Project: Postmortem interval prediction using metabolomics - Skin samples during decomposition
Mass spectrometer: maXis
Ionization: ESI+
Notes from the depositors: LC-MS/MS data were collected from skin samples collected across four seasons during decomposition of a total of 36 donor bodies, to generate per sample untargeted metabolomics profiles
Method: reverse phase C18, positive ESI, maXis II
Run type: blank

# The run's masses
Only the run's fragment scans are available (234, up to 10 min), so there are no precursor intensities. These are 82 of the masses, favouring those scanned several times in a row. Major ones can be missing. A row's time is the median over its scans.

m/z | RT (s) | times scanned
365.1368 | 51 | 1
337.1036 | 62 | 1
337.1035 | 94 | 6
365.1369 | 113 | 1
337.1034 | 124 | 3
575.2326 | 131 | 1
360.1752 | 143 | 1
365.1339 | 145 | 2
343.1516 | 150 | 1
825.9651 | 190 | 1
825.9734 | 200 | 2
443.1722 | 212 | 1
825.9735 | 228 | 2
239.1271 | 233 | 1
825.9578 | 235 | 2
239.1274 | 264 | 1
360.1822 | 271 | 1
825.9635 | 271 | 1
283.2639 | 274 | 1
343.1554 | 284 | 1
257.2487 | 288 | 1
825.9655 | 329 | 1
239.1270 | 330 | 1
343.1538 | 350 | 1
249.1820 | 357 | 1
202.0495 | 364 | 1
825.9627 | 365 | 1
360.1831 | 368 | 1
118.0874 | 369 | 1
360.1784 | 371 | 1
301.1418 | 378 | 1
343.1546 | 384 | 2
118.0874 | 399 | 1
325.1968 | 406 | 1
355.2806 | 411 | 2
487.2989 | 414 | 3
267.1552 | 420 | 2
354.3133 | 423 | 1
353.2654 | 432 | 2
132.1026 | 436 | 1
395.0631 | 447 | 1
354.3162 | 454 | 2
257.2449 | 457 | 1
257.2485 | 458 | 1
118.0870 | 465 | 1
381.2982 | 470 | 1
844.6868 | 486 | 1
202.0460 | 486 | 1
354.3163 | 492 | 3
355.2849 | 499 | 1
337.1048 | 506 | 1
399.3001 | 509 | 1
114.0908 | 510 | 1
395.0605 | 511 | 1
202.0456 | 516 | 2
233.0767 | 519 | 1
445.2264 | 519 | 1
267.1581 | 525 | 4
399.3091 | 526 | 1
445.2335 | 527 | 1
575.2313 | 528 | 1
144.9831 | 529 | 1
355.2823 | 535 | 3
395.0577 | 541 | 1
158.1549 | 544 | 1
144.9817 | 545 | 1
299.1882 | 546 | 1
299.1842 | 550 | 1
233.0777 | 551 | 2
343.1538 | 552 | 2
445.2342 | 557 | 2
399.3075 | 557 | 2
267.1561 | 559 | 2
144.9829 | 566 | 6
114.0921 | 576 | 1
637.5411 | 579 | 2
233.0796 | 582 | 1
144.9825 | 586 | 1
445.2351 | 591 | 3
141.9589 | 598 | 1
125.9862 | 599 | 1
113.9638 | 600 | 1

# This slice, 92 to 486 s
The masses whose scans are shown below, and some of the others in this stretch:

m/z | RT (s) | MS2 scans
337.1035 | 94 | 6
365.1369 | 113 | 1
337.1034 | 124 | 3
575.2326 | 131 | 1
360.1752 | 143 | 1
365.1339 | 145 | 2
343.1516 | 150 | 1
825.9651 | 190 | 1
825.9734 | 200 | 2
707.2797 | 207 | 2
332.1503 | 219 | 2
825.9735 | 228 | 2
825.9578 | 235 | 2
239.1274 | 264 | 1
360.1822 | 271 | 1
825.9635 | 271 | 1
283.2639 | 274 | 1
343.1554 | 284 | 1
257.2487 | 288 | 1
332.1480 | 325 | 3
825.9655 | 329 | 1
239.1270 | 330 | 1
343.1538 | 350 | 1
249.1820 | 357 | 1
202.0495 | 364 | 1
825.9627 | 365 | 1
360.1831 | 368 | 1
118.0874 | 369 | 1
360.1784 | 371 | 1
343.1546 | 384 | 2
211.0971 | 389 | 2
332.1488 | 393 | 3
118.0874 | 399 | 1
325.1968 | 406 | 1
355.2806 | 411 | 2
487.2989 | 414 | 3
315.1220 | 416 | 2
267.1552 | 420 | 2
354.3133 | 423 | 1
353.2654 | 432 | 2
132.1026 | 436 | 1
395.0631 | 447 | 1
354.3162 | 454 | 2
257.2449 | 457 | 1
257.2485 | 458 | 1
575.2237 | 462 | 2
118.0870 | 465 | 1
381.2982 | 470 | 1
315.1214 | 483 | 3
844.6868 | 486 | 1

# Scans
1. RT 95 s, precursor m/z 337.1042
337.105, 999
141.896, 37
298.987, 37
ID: Best ion formula, uncertain: C18H18NaO5+. Another ion of the same compound would help confirm this.

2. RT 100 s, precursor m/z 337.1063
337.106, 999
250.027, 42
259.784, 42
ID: Best ion formula, uncertain: C20H17O5+. A better scan would help confirm this.

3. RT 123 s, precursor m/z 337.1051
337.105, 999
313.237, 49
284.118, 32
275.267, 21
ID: Best ion formula, uncertain: C18H18NaO5+. A better scan would help confirm this.

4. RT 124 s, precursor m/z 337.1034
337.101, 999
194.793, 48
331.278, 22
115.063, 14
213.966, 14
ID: Best ion formula, uncertain: C18H18NaO5+. A better scan would help confirm this.

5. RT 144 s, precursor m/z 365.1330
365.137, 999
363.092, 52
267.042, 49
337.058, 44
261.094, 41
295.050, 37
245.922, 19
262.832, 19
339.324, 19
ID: The ion is C20H22NaO5+. Another ion of the same compound would help confirm this.

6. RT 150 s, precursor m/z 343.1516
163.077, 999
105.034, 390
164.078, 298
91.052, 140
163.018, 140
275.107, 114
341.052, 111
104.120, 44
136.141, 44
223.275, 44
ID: [M+H]+ of C20H22O5; best candidate, uncertain: Di(propylene glycol) dibenzoate, CC(COCC(C)OC(=O)c1ccccc1)OC(=O)c1ccccc1. Likely class: Benzene and substituted derivatives.
Peak assignments: 275.107 C19H15O2+; 163.077 C10H11O2+; 105.034 C7H5O+
Structure candidates for C20H22O5 [M+H]+, most likely first: 0.59 Di(propylene glycol) dibenzoate, CC(COCC(C)OC(=O)c1ccccc1)OC(=O)c1ccccc1; 0.11 2-(2-benzoyloxypropoxy)propyl benzoate, CC(COC(=O)c1ccccc1)OCC(C)OC(=O)c1ccccc1; 0.10 3-(3-benzoyloxypropoxy)propyl benzoate, O=C(OCCCOCCCOC(=O)c1ccccc1)c1ccccc1; 0.09 2-(1-benzoyloxypropan-2-yloxy)propyl benzoate, CC(COC(=O)c1ccccc1)OC(C)COC(=O)c1ccccc1; 0.11 other

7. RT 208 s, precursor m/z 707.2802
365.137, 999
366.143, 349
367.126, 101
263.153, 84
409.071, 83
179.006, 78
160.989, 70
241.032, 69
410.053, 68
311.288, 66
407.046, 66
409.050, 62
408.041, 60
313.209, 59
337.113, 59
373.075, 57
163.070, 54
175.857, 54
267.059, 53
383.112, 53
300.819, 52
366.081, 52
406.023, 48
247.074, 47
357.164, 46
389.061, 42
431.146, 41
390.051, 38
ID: [2M+Na]+ of C20H22O5; a weak lead is Di(propylene glycol) dibenzoate, CC(COCC(C)OC(=O)c1ccccc1)OC(=O)c1ccccc1 or something close to it. Another ion of the same compound would help confirm this.
Peak assignments: 409.050 C19H14NaO9+; 389.061 C20H14NaO7+; 373.075 C22H13O6+; 241.032 C8H10NaO7+

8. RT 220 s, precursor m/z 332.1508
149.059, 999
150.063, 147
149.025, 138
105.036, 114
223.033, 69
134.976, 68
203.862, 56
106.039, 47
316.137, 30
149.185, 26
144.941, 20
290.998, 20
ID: The ion is C18H22NO5+. A better scan would help confirm this.
Peak assignments: 149.059 C9H9O2+

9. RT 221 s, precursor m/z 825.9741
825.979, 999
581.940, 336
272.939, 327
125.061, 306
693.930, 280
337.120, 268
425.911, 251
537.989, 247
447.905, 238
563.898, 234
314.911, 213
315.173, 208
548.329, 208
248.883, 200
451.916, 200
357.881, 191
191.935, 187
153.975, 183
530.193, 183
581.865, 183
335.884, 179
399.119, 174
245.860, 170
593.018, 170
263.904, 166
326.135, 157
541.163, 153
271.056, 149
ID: Precursor loses C5H8O4 to 693.930. Small ions: 125.061 C7H9O2+.

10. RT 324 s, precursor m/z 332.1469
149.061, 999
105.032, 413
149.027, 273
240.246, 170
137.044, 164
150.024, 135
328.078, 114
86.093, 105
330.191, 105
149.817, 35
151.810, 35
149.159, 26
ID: The ion is C18H22NO5+. A better scan would help confirm this.
Peak assignments: 149.061 C9H9O2+; 137.044 C4H9O5+; 105.032 C7H5O+

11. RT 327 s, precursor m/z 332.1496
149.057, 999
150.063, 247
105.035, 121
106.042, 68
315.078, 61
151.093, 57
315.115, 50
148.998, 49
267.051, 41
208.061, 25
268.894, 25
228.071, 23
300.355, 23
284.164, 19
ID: The ion is C18H22NO5+. A better scan would help confirm this. Much of the strong signal is not assigned to this ion.

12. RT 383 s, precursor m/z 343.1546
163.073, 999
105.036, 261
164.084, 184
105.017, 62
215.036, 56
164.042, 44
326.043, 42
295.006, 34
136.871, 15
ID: The ion is C20H23O5+. A better scan would help confirm this. Much of the strong signal is not assigned to this ion.

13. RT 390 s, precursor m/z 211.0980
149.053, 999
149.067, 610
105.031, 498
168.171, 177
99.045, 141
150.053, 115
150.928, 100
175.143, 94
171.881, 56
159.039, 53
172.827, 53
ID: Best ion formula, uncertain: C11H15O4+. A better scan would help confirm this. Much of the strong signal is not assigned to this ion.

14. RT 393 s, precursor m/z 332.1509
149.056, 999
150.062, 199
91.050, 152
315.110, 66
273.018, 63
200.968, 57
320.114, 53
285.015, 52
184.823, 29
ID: Best ion formula, uncertain: C18H22NO5+. A better scan would help confirm this. Much of the strong signal is not assigned to this ion.

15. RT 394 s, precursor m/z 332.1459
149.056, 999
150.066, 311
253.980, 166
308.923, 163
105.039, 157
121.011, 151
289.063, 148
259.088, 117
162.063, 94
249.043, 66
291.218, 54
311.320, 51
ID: Best ion formula, uncertain: C18H22NO5+. A better scan would help confirm this. Much of the strong signal is not assigned to this ion.

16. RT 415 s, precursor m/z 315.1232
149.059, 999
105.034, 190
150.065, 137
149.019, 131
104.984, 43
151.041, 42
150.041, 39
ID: Likely Diethylene glycol dibenzoate, O=C(OCCOCCOC(=O)c1ccccc1)c1ccccc1 (C18H18O5, [M+H]+).
Peak assignments: 151.041 C8H7O3+; 149.059 C9H9O2+ (*CCOC(=O)c1ccccc1); 105.034 C7H5O+ benzoyl
Structure candidates for C18H18O5 [M+H]+, most likely first: 0.88 Diethylene glycol dibenzoate, O=C(OCCOCCOC(=O)c1ccccc1)c1ccccc1; 0.12 other

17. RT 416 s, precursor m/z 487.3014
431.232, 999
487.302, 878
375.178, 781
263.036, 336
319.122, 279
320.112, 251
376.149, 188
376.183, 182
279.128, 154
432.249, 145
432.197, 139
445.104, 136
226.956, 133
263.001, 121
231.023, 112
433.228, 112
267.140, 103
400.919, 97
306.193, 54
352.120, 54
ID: Best ion formula, uncertain: C29H44O4P+. A better scan would help confirm this.

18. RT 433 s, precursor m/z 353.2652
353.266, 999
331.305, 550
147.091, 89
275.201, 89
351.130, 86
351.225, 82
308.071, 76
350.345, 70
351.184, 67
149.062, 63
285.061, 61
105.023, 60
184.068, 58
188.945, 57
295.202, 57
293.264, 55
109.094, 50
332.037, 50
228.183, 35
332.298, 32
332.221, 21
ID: The ion is C19H38NaO4+. Another ion of the same compound would help confirm this.

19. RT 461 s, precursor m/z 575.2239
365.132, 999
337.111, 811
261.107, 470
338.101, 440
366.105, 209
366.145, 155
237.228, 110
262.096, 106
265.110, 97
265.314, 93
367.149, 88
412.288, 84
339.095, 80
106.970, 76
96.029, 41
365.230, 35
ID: C31H36NaO9+; most likely C31H36O9 as [M+Na]+. No structure assigned.
Peak assignments: 367.149 C20H24NaO5+; 365.132 C20H22NaO5+; 337.111 C20H17O5+; 265.110 C14H17O5+

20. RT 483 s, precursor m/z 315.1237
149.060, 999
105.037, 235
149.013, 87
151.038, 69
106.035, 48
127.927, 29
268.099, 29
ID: Likely Diethylene glycol dibenzoate, O=C(OCCOCCOC(=O)c1ccccc1)c1ccccc1 (C18H18O5, [M+H]+). A better scan would help confirm this.
Peak assignments: 151.038 C8H7O3+; 149.060 C9H9O2+ (*CCOC(=O)c1ccccc1)
Structure candidates for C18H18O5 [M+H]+, most likely first: 0.77 Diethylene glycol dibenzoate, O=C(OCCOCCOC(=O)c1ccccc1)c1ccccc1; 0.23 other

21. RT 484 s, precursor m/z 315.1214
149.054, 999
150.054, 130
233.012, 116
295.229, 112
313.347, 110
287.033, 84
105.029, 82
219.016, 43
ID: The ion is C18H19O5+. A better scan would help confirm this. Much of the strong signal is not assigned to this ion.

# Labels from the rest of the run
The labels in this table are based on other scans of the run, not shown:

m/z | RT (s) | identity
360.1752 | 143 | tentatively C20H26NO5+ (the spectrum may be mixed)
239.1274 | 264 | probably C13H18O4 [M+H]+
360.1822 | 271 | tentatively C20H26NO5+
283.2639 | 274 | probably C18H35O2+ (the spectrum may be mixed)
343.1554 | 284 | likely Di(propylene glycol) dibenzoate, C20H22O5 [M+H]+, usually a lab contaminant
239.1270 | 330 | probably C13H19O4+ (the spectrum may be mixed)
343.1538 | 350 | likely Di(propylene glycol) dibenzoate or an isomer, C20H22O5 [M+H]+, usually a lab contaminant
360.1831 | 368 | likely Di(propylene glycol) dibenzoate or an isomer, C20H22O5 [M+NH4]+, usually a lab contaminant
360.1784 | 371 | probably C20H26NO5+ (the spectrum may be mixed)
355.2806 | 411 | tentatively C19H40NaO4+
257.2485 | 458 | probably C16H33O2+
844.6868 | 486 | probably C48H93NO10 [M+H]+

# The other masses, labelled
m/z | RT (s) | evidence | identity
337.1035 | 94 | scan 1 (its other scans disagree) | tentatively C18H18NaO5+
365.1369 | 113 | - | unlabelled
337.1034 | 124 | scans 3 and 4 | tentatively C18H18NaO5+
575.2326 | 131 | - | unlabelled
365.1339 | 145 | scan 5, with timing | probably [M+Na]+ of the molecule that gives 343.1516 (tentatively Di(propylene glycol) dibenzoate), usually a lab contaminant
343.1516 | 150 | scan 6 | tentatively Di(propylene glycol) dibenzoate, C20H22O5 [M+H]+, usually a lab contaminant
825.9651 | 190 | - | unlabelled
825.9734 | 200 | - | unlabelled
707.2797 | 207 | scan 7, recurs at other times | tentatively Di(propylene glycol) dibenzoate or an isomer, C20H22O5 [2M+Na]+, usually a lab contaminant (perhaps background, or a peak's tail)
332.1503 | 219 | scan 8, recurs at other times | probably C18H22NO5+ (perhaps background, or a peak's tail)
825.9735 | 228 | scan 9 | unlabelled
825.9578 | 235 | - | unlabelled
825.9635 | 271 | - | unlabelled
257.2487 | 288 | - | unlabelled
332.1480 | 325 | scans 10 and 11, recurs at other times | probably C18H22NO5+ (perhaps background, or a peak's tail)
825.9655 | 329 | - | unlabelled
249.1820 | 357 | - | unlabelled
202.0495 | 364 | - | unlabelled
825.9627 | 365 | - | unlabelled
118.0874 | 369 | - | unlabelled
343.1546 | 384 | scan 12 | probably C20H23O5+ (the spectrum may be mixed)
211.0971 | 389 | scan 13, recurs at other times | tentatively C11H15O4+ (the spectrum may be mixed) (perhaps background, or a peak's tail)
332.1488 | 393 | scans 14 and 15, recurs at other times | tentatively C18H22NO5+ (the spectrum may be mixed) (perhaps background, or a peak's tail)
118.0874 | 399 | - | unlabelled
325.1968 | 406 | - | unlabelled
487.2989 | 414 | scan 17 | tentatively C29H44O4P+
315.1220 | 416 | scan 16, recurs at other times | likely Diethylene glycol dibenzoate, C18H18O5 [M+H]+, usually a lab contaminant (perhaps background, or a peak's tail)
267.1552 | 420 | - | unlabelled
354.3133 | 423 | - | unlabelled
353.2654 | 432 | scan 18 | probably C19H38NaO4+
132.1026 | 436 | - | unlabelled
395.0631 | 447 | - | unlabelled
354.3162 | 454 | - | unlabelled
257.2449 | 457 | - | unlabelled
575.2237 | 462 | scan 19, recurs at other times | probably C31H36O9 [M+Na]+ (perhaps background, or a peak's tail)
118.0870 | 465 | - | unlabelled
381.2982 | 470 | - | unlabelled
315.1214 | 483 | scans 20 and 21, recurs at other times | likely Diethylene glycol dibenzoate, C18H18O5 [M+H]+, usually a lab contaminant (perhaps background, or a peak's tail)

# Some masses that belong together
- At 150 s, 2 masses probably come from one molecule, tentatively Di(propylene glycol) dibenzoate (C20H22O5), usually a lab contaminant: 343.1516 [M+H]+ and 365.1339 [M+Na]+.